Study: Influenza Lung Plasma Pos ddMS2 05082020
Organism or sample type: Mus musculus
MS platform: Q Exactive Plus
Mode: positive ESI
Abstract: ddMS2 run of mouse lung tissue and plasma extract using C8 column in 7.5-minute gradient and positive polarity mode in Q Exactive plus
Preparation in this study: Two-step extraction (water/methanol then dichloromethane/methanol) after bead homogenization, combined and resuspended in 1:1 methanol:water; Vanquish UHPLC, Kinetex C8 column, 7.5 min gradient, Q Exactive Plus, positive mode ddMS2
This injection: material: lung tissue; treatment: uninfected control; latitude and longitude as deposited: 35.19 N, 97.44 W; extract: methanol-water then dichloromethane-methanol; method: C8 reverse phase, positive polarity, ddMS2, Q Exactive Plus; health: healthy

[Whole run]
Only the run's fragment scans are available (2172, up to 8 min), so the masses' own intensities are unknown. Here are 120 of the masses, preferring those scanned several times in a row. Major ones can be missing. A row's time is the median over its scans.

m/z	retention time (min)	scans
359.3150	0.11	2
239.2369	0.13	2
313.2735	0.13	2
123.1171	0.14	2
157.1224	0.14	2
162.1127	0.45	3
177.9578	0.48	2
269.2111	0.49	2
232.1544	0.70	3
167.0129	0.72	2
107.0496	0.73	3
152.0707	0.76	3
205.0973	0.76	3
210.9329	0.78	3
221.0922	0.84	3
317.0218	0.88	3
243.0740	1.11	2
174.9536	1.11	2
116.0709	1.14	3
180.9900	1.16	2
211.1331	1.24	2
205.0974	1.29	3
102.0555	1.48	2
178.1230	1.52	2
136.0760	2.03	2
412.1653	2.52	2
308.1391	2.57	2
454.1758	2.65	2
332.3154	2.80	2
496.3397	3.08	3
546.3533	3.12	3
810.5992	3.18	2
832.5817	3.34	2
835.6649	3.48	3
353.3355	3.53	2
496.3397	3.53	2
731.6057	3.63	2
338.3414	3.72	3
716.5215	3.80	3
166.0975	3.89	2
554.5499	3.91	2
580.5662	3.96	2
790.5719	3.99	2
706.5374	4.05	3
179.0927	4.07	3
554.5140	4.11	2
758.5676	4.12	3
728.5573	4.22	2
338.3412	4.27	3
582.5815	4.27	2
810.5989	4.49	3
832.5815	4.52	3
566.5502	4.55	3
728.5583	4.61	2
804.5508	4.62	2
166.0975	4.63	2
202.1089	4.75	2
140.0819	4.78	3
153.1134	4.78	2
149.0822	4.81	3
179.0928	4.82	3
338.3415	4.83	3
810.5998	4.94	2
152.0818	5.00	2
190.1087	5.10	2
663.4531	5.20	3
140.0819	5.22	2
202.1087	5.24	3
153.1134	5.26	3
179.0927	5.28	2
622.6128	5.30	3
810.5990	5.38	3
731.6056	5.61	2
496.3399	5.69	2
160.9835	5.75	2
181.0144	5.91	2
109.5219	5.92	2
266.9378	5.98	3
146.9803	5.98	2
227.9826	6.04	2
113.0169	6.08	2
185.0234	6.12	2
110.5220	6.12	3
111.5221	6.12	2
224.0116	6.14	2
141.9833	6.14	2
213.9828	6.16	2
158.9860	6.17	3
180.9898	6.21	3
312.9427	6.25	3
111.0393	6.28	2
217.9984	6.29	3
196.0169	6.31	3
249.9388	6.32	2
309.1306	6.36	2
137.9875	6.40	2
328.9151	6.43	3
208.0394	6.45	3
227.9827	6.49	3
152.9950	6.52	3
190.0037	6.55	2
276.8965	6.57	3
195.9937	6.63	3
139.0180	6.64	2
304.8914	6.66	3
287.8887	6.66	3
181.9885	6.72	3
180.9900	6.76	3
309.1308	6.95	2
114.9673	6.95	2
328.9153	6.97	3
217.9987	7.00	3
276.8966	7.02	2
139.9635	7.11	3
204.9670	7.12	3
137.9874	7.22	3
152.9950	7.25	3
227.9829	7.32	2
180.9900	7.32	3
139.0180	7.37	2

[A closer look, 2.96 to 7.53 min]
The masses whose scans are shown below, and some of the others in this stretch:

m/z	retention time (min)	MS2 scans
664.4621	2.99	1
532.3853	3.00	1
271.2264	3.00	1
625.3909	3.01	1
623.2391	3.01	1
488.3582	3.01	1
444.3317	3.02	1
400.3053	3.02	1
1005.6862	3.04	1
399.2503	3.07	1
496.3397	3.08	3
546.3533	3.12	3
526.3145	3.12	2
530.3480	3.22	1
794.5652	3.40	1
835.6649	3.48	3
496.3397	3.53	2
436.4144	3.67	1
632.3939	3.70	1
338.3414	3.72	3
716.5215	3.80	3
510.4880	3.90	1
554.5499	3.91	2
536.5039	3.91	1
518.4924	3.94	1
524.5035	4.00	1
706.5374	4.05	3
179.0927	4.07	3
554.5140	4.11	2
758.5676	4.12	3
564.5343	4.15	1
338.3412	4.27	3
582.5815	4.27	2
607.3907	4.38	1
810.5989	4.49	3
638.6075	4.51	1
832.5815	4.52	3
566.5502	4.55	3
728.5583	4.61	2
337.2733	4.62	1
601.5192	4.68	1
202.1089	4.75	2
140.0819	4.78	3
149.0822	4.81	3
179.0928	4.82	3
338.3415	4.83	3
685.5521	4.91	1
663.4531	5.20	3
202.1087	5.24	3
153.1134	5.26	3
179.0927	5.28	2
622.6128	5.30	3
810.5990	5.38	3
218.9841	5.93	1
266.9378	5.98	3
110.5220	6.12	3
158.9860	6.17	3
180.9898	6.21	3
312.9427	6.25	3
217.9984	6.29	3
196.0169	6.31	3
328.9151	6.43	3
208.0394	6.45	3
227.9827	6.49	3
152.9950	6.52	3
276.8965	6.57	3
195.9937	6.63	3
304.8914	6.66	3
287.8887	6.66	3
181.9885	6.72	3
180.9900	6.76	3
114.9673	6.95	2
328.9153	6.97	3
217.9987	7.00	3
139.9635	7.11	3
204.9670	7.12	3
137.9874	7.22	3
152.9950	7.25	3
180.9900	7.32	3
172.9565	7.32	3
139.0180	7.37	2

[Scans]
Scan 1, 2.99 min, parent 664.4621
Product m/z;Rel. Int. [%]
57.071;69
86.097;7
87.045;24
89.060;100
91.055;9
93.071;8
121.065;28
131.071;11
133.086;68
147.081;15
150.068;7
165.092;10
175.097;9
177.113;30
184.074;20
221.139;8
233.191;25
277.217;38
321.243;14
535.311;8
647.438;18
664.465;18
Ion formula C34H66NO11+; adduct and structure open. (p = 1.00).
Peak assignments:
57.071 C4H9+
87.045 C4H7O2+
89.060 C4H9O2+
91.055 C7H7+
93.071 C7H9+
121.065 C8H9O+
131.071 C6H11O3+
133.086 C6H13O3+
147.081 C10H11O+
165.092 C10H13O2+
175.097 C8H15O4+
177.113 C8H17O4+
233.191 C16H25O+
277.217 C18H29O2+
321.243 C20H33O3+
647.438 C34H63O11+
664.465 C34H66NO11+ (precursor)

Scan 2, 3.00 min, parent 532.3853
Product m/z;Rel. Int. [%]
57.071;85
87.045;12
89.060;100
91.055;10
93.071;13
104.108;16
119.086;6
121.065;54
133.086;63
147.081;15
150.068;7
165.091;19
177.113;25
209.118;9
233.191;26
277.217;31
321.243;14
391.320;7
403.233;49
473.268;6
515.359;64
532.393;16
Likely CC(C)(C)CC(C)(C)c1ccc(OCCOCCOCCOCCOCCOCCOCCO)cc1 (C28H50O8, [M+NH4]+). (p = 0.76). Likely class: Benzene and substituted derivatives.
Peak assignments:
57.071 C4H9+
87.045 C4H7O2+
91.055 C7H7+
93.071 C7H9+
119.086 C9H11+
121.065 C8H9O+
147.081 C10H11O+
165.091 C10H13O2+
209.118 C12H17O3+
233.191 C16H25O+
277.217 C18H29O2+
403.233 C20H35O8+
515.359 C28H51O8+
532.393 C28H54NO8+ (precursor)
Chance of each structure for C28H50O8 [M+NH4]+:
CC(C)(C)CC(C)(C)c1ccc(OCCOCCOCCOCCOCCOCCOCCO)cc1 0.76
none of these 0.24

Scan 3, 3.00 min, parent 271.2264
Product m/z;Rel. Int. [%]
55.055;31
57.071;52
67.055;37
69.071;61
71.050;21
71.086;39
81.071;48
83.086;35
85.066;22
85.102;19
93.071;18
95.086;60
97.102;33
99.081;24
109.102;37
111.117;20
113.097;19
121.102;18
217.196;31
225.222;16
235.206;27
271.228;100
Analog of FA 16:1; mass difference +15.9949, +O. That gives C16H30O3 ([M+H]+). Probably an extra oxygen (hydroxylated or oxidized form); the site is not known. The scaffold is a hypothesis.
Peak assignments:
55.055 C4H7+
57.071 C4H9+
67.055 C5H7+
69.071 C5H9+
71.050 C4H7O+
71.086 C5H11+
81.071 C6H9+
83.086 C6H11+
85.066 C5H9O+
85.102 C6H13+
93.071 C7H9+
95.086 C7H11+
97.102 C7H13+
99.081 C6H11O+
109.102 C8H13+
111.117 C8H15+
113.097 C7H13O+
121.102 C9H13+
271.228 C16H31O3+ (precursor)

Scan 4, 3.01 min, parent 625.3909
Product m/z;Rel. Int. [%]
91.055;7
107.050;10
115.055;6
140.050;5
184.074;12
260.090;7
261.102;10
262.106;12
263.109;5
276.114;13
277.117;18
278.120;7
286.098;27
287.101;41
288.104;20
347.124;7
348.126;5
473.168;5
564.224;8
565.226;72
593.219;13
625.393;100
Ion formula C32H58NaO10+; adduct and structure open. Another ion of the same compound would help confirm this.

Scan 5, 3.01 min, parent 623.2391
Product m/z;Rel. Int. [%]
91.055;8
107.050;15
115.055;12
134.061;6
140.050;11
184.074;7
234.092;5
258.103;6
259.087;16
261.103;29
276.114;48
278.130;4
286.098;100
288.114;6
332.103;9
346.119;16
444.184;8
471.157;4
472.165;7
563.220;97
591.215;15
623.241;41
Precursor loses CH4O to 591.215, C2H4O2 to 563.220. By mass alone: 115.055 C9H7+, 107.050 C7H7O+, 91.055 C7H7+.

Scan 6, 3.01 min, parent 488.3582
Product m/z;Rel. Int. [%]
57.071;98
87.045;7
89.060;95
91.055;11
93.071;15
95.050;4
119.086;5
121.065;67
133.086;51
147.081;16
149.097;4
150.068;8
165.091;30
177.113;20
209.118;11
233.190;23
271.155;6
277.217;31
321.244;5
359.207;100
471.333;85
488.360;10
Likely CC(C)(C)CC(C)(C)c1ccc(OCCOCCOCCOCCOCCOCCO)cc1 (C26H46O7, [M+NH4]+). (p = 0.78). Likely class: Benzene and substituted derivatives.
Peak assignments:
57.071 C4H9+
87.045 C4H7O2+
91.055 C7H7+
93.071 C7H9+
119.086 C9H11+
121.065 C8H9O+
147.081 C10H11O+
165.091 C10H13O2+
209.118 C12H17O3+
271.155 C14H23O5+
359.207 C18H31O7+
471.333 C26H47O7+
488.360 C26H50NO7+ (precursor)
Chance of each structure for C26H46O7 [M+NH4]+:
CC(C)(C)CC(C)(C)c1ccc(OCCOCCOCCOCCOCCOCCO)cc1 0.78
none of these 0.22

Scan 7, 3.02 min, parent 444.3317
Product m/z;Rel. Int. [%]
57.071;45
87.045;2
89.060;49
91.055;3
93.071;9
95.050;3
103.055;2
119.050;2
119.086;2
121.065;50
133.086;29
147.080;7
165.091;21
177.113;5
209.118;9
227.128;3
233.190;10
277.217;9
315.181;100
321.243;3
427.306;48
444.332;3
Likely CC(C)(C)CC(C)(C)c1ccc(OCCOCCOCCOCCOCCO)cc1 (C24H42O6, [M+NH4]+). (p = 0.77). Likely class: Benzene and substituted derivatives.
Peak assignments:
57.071 C4H9+
93.071 C7H9+
121.065 C8H9O+
147.080 C10H11O+
165.091 C10H13O2+
209.118 C12H17O3+
233.190 C16H25O+
315.181 C16H27O6+
427.306 C24H43O6+
444.332 C24H46NO6+ (precursor)
Chance of each structure for C24H42O6 [M+NH4]+:
CC(C)(C)CC(C)(C)c1ccc(OCCOCCOCCOCCOCCO)cc1 0.77
none of these 0.23

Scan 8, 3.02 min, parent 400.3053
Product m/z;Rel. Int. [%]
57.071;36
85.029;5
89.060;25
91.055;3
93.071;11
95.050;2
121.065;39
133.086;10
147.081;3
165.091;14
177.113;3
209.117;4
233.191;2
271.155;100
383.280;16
Likely Triton X-45(n=4), CC(C)(C)CC(C)(C)c1ccc(OCCOCCOCCOCCO)cc1 (C22H38O5, [M+NH4]+). (p = 0.80). Likely class: Benzene and substituted derivatives.
Peak assignments:
57.071 C4H9+
85.029 C4H5O2+
93.071 C7H9+
121.065 C8H9O+
165.091 C10H13O2+
271.155 C14H23O5+
383.280 C22H39O5+
Chance of each structure for C22H38O5 [M+NH4]+:
Triton X-45(n=4), CC(C)(C)CC(C)(C)c1ccc(OCCOCCOCCOCCO)cc1 0.80
none of these 0.20

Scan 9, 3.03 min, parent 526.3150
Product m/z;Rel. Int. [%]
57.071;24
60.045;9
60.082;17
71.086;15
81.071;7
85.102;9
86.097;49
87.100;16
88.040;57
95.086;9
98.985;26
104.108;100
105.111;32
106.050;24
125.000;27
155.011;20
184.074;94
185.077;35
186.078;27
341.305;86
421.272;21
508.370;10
Tentatively the lipid LPS 18:0 (C24H48NO9P, [M+H]+). (p = 0.89).
Peak assignments:
57.071 C4H9+
60.045 C2H6NO+
60.082 C3H10N+
71.086 C5H11+
81.071 C6H9+
85.102 C6H13+
86.097 C5H12N+
88.040 C3H6NO2+
95.086 C7H11+
98.985 H4O4P+
104.108 C5H14NO+
106.050 C3H8NO3+
125.000 C2H6O4P+
155.011 C3H8O5P+
184.074 C5H15NO4P+
421.272 C21H42O6P+

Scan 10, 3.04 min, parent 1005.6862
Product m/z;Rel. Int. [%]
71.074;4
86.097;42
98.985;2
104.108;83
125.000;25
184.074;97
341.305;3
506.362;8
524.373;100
By mass alone: 104.108 C5H14NO+, 86.097 C5H12N+.

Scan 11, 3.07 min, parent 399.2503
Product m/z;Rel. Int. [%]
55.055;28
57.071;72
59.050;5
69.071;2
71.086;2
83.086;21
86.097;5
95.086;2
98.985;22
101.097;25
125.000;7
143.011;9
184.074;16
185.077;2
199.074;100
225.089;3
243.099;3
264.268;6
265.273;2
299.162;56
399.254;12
Tri(butoxyethyl)phosphate, C18H39O7P, [M+H]+, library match (level 2). SMILES CCCCOCCOP(=O)(OCCOCCCC)OCCOCCCC.
Peak assignments:
55.055 C4H7+
57.071 C4H9+
59.050 C3H7O+
83.086 C6H11+
98.985 H4O4P+
101.097 C6H13O+
125.000 C2H6O4P+
143.011 C2H8O5P+
199.074 C6H16O5P+
225.089 C8H18O5P+
299.162 C12H28O6P+
399.254 C18H40O7P+ (precursor)

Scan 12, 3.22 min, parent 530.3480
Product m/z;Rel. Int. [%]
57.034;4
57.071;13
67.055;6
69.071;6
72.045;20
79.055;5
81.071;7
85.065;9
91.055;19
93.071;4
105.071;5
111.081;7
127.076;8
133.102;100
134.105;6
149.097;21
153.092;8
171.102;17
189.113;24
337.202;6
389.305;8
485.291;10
Ion formula C31H48NO6+; adduct and structure open. (p = 0.97). Likely class: Benzene and substituted derivatives.
Peak assignments:
57.034 C3H5O+
57.071 C4H9+
67.055 C5H7+
69.071 C5H9+
79.055 C6H7+
81.071 C6H9+
85.065 C5H9O+
91.055 C7H7+
93.071 C7H9+
105.071 C8H9+
111.081 C7H11O+
127.076 C7H11O2+
133.102 C10H13+
149.097 C10H13O+
153.092 C9H13O2+
171.102 C9H15O3+
189.113 C9H17O4+
337.202 C19H29O5+
485.291 C29H41O6+

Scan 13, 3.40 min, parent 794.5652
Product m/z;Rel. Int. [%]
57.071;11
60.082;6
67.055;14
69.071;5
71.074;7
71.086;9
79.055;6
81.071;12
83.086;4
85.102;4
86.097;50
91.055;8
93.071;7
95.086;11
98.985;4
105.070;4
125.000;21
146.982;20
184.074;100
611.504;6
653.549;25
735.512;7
Ion formula C43H82NNaO8P+; adduct and structure open. Another ion of the same compound would help confirm this. (p = 0.97).
Peak assignments:
57.071 C4H9+
60.082 C3H10N+
67.055 C5H7+
69.071 C5H9+
71.086 C5H11+
79.055 C6H7+
81.071 C6H9+
85.102 C6H13+
86.097 C5H12N+
91.055 C7H7+
93.071 C7H9+
95.086 C7H11+
105.070 C8H9+
146.982 C2H5NaO4P+
653.549 C41H74NaO4+

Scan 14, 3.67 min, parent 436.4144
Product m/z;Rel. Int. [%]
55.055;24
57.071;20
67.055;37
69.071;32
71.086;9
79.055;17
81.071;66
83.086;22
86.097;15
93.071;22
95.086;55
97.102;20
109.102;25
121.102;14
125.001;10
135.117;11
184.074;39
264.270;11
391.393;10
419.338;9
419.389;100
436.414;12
The ion is best explained as C28H54NO2+.
Peak assignments:
55.055 C4H7+
57.071 C4H9+
67.055 C5H7+
69.071 C5H9+
71.086 C5H11+
79.055 C6H7+
81.071 C6H9+
83.086 C6H11+
86.097 C5H12N+
93.071 C7H9+
95.086 C7H11+
97.102 C7H13+
109.102 C8H13+
121.102 C9H13+
135.117 C10H15+
264.270 C18H34N+
419.389 C28H51O2+
436.414 C28H54NO2+ (precursor)

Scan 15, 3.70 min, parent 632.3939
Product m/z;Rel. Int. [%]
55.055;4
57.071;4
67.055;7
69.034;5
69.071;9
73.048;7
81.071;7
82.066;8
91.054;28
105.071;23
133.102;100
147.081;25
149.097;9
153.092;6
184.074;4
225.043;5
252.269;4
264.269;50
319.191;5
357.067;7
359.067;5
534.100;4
By mass alone: 133.102 C10H13+, 105.071 C8H9+, 91.054 C7H7+, 82.066 C5H8N+, 81.071 C6H9+, 69.071 C5H9+, 67.055 C5H7+. Tentative formulas, best first: C39H54NO6+ 0.46.

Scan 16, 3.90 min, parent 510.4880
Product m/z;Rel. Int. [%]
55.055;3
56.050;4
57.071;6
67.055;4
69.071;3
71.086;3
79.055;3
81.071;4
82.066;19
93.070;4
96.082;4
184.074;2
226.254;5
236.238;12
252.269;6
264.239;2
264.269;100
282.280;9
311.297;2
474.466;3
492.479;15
ceramide; Cer 18:1;O2/14:0; C32H63NO3; [M+H]+.
Peak assignments:
56.050 C3H6N+
57.071 C4H9+
81.071 C6H9+
82.066 C5H8N+
226.254 C15H32N+
236.238 C16H30N+
252.269 C17H34N+
264.269 C18H34N+
282.280 C18H36NO+
492.479 C32H62NO2+

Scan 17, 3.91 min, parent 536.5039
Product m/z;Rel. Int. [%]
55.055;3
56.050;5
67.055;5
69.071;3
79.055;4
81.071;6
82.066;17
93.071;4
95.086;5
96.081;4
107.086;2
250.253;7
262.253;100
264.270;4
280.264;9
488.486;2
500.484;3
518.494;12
Tentatively the lipid Cer 34:2;O2 (C34H65NO3, [M+H]+). (p = 0.51).
Peak assignments:
56.050 C3H6N+
67.055 C5H7+
79.055 C6H7+
81.071 C6H9+
82.066 C5H8N+
95.086 C7H11+
250.253 C17H32N+
262.253 C18H32N+
280.264 C18H34NO+
518.494 C34H64NO2+

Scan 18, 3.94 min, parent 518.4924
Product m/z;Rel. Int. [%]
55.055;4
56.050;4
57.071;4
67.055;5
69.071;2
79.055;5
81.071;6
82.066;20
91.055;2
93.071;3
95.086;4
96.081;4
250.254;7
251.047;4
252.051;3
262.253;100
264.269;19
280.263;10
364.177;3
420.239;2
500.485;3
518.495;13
Comes out with scan 17, and the two masses fit one molecule, C34H65NO3, as [M+H]+ there and [M+H-H2O]+ here. That would make the ion C34H64NO2+.
Peak assignments:
55.055 C4H7+
67.055 C5H7+
79.055 C6H7+
81.071 C6H9+
82.066 C5H8N+
96.081 C6H10N+
250.254 C17H32N+
262.253 C18H32N+
518.495 C34H64NO2+ (precursor)

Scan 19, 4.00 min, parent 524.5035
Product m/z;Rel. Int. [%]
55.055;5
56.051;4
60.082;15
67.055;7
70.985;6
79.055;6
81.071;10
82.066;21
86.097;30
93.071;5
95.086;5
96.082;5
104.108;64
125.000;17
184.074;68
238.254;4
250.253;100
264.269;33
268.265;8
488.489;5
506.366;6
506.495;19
Precursor loses H2O to 506.495. By mass alone: 104.108 C5H14NO+, 95.086 C7H11+, 93.071 C7H9+, 86.097 C5H12N+, 82.066 C5H8N+, 81.071 C6H9+, 79.055 C6H7+, 67.055 C5H7+, 60.082 C3H10N+, 55.055 C4H7+.

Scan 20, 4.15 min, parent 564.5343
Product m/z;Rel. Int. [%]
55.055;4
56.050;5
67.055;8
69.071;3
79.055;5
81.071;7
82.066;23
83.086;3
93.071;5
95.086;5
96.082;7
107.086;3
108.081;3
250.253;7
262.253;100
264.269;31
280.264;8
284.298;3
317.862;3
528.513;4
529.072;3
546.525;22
Level 3: Cer 36:2;O2 | C36H69NO3 | [M+H]+.
Peak assignments:
56.050 C3H6N+
67.055 C5H7+
79.055 C6H7+
81.071 C6H9+
82.066 C5H8N+
93.071 C7H9+
95.086 C7H11+
96.082 C6H10N+
250.253 C17H32N+
262.253 C18H32N+
264.269 C18H34N+
280.264 C18H34NO+

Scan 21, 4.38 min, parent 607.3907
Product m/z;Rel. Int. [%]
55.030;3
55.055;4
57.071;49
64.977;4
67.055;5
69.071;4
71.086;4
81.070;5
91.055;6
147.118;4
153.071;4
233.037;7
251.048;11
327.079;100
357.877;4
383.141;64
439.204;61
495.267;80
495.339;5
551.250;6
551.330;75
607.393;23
C38H56O4P+; most likely C38H55O4P as [M+H]+. No structure assigned. (p = 0.96).
Peak assignments:
55.055 C4H7+
57.071 C4H9+
67.055 C5H7+
69.071 C5H9+
81.070 C6H9+
91.055 C7H7+
153.071 C12H9+
233.037 C12H10O3P+
251.048 C12H12O4P+
327.079 C18H16O4P+
383.141 C22H24O4P+
439.204 C26H32O4P+
495.267 C30H40O4P+
551.330 C34H48O4P+
607.393 C38H56O4P+ (precursor)
Chance of each structure for C38H55O4P [M+H]+:
CC(C)(C)c1ccc(OP(=O)(Oc2ccc(C(C)(C)C)cc2C(C)(C)C)Oc2ccc(C(C)(C)C)cc2C(C)(C)C)cc1 (in silico) 0.15
(2-tert-butylphenyl) bis(2,4-ditert-butylphenyl) phosphate, CC(C)(C)c1ccc(OP(=O)(Oc2ccccc2C(C)(C)C)Oc2ccc(C(C)(C)C)cc2C(C)(C)C)c(C(C)(C)C)c1 0.14
none of these 0.71

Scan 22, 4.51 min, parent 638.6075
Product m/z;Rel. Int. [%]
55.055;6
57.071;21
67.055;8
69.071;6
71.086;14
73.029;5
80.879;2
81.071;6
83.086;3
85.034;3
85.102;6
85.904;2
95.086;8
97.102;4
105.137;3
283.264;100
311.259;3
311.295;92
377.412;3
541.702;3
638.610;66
Ion formula C40H80NO4+; adduct and structure open. (p = 0.95).
Peak assignments:
55.055 C4H7+
57.071 C4H9+
67.055 C5H7+
69.071 C5H9+
71.086 C5H11+
73.029 C3H5O2+
81.071 C6H9+
85.102 C6H13+
95.086 C7H11+
283.264 C18H35O2+
311.295 C20H39O2+
638.610 C40H80NO4+ (precursor)

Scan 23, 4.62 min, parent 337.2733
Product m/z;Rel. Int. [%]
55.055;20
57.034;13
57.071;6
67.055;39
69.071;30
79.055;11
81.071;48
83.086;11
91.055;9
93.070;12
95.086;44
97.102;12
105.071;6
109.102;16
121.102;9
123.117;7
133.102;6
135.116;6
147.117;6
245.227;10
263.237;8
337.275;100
[M+H-H2O]+ of MG 18:2, C21H38O4. (p = 0.90).
Peak assignments:
55.055 C4H7+
57.034 C3H5O+
57.071 C4H9+
67.055 C5H7+
69.071 C5H9+
79.055 C6H7+
81.071 C6H9+
83.086 C6H11+
91.055 C7H7+
93.070 C7H9+
95.086 C7H11+
97.102 C7H13+
105.071 C8H9+
109.102 C8H13+
121.102 C9H13+
123.117 C9H15+
133.102 C10H13+
147.117 C11H15+
245.227 C18H29+
337.275 C21H37O3+ (precursor)

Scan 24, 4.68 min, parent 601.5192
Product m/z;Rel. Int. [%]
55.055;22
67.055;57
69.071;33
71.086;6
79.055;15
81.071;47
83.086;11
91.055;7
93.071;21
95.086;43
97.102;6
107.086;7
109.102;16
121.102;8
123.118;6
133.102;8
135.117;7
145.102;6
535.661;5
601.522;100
Ion formula C39H69O4+; adduct and structure open. (p = 0.99). Likely class: Glycerolipids.
Peak assignments:
55.055 C4H7+
67.055 C5H7+
69.071 C5H9+
71.086 C5H11+
79.055 C6H7+
81.071 C6H9+
83.086 C6H11+
91.055 C7H7+
93.071 C7H9+
95.086 C7H11+
97.102 C7H13+
107.086 C8H11+
109.102 C8H13+
121.102 C9H13+
123.118 C9H15+
133.102 C10H13+
135.117 C10H15+
145.102 C11H13+
601.522 C39H69O4+ (precursor)

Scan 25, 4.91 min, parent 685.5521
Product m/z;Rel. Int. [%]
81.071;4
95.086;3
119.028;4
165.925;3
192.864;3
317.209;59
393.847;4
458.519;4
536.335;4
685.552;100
By mass alone: 95.086 C7H11+, 81.071 C6H9+.

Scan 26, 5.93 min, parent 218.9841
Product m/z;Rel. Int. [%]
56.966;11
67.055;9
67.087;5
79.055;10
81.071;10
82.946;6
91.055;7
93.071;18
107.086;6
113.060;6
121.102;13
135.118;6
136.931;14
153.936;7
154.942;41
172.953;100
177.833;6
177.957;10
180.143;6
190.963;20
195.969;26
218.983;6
Likely inorganic or metal-containing ion. (p = 0.80)

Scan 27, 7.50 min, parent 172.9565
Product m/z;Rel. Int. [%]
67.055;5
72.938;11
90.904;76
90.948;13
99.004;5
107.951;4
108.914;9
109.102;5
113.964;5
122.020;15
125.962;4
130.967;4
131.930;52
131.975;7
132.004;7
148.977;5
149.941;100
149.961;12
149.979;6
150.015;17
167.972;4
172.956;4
Likely inorganic or metal-containing ion. (p = 0.80)

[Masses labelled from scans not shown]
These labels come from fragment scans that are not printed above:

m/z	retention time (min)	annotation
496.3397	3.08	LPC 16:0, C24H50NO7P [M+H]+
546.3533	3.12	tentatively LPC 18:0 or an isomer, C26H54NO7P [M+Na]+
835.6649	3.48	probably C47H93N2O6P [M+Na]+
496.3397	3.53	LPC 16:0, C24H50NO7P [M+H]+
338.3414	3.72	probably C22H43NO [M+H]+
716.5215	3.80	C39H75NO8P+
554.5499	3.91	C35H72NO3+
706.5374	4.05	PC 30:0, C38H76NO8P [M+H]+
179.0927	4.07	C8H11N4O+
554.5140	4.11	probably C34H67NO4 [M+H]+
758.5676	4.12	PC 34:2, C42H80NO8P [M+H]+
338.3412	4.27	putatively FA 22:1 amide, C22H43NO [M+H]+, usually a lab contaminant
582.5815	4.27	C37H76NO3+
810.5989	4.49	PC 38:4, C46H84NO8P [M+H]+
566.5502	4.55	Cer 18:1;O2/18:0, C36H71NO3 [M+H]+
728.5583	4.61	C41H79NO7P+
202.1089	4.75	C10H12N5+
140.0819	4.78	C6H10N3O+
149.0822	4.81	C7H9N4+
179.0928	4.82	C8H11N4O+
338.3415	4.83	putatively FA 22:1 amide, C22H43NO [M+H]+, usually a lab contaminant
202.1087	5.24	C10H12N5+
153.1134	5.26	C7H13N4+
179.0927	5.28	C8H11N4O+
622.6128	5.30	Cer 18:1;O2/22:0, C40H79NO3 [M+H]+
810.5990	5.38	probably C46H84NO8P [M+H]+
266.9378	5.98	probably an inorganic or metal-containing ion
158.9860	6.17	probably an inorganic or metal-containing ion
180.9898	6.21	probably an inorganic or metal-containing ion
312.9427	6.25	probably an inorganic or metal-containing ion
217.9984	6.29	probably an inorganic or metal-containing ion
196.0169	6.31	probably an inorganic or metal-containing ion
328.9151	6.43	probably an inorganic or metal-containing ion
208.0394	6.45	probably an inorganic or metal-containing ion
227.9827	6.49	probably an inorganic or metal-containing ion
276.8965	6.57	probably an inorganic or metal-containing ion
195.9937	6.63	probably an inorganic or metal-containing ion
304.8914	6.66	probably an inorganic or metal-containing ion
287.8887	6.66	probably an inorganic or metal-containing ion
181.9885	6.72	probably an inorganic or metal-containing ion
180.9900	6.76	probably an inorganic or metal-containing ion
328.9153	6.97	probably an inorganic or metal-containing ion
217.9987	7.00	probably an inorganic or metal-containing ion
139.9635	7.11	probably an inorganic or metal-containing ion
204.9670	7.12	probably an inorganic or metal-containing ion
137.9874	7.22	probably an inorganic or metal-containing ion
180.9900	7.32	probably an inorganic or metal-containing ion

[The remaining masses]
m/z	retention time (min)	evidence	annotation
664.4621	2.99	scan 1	C34H66NO11+, in a PEG-type series, so probably a contaminant
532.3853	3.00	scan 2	likely CC(C)(C)CC(C)(C)c1ccc(OCCOCCOCCOCCOCCOCCOCCO)cc1, C28H50O8 [M+NH4]+, usually a lab contaminant
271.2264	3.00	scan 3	probably C16H30O3 [M+H]+
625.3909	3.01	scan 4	probably C32H58NaO10+
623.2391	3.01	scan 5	unknown
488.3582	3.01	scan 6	likely CC(C)(C)CC(C)(C)c1ccc(OCCOCCOCCOCCOCCOCCO)cc1, C26H46O7 [M+NH4]+, usually a lab contaminant
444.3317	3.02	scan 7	likely CC(C)(C)CC(C)(C)c1ccc(OCCOCCOCCOCCOCCO)cc1, C24H42O6 [M+NH4]+, usually a lab contaminant
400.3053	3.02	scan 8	likely Triton X-45(n=4), C22H38O5 [M+NH4]+, usually a lab contaminant
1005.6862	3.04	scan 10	unknown
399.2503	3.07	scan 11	putatively Tri(butoxyethyl)phosphate, C18H39O7P [M+H]+, usually a lab contaminant
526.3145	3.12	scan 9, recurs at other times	tentatively LPS 18:0, C24H48NO9P [M+H]+ (perhaps background, or a peak's tail)
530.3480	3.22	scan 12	C31H48NO6+
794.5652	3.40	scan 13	probably C43H82NNaO8P+
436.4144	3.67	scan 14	C28H54NO2+
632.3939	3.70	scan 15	unknown
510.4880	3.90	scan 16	Cer 18:1;O2/14:0, C32H63NO3 [M+H]+
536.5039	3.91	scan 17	tentatively Cer 34:2;O2, C34H65NO3 [M+H]+
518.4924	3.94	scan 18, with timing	probably [M+H-H2O]+ of the molecule that gives 536.5039 (tentatively Cer 34:2;O2)
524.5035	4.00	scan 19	unknown
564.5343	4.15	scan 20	Cer 36:2;O2, C36H69NO3 [M+H]+
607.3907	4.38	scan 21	probably C38H55O4P [M+H]+
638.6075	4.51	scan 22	C40H80NO4+
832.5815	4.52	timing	probably [M+Na]+ of the molecule that gives 810.5989 (PC 38:4)
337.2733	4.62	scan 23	MG 18:2, C21H38O4 [M+H-H2O]+
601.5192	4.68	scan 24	C39H69O4+
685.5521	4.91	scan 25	unknown
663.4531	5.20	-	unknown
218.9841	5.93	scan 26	probably an inorganic or metal-containing ion
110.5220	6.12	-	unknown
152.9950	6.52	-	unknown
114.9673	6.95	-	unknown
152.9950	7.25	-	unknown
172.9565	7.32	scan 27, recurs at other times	probably an inorganic or metal-containing ion (perhaps background, or a peak's tail)
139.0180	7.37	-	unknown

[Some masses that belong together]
- At 3.91 min, 2 masses probably come from one molecule, tentatively Cer 34:2;O2 (C34H65NO3): 536.5039 [M+H]+ and 518.4924 [M+H-H2O]+.
- At 4.49 min, 2 masses probably come from one molecule, PC 38:4 (C46H84NO8P): 810.5989 [M+H]+ and 832.5815 [M+Na]+.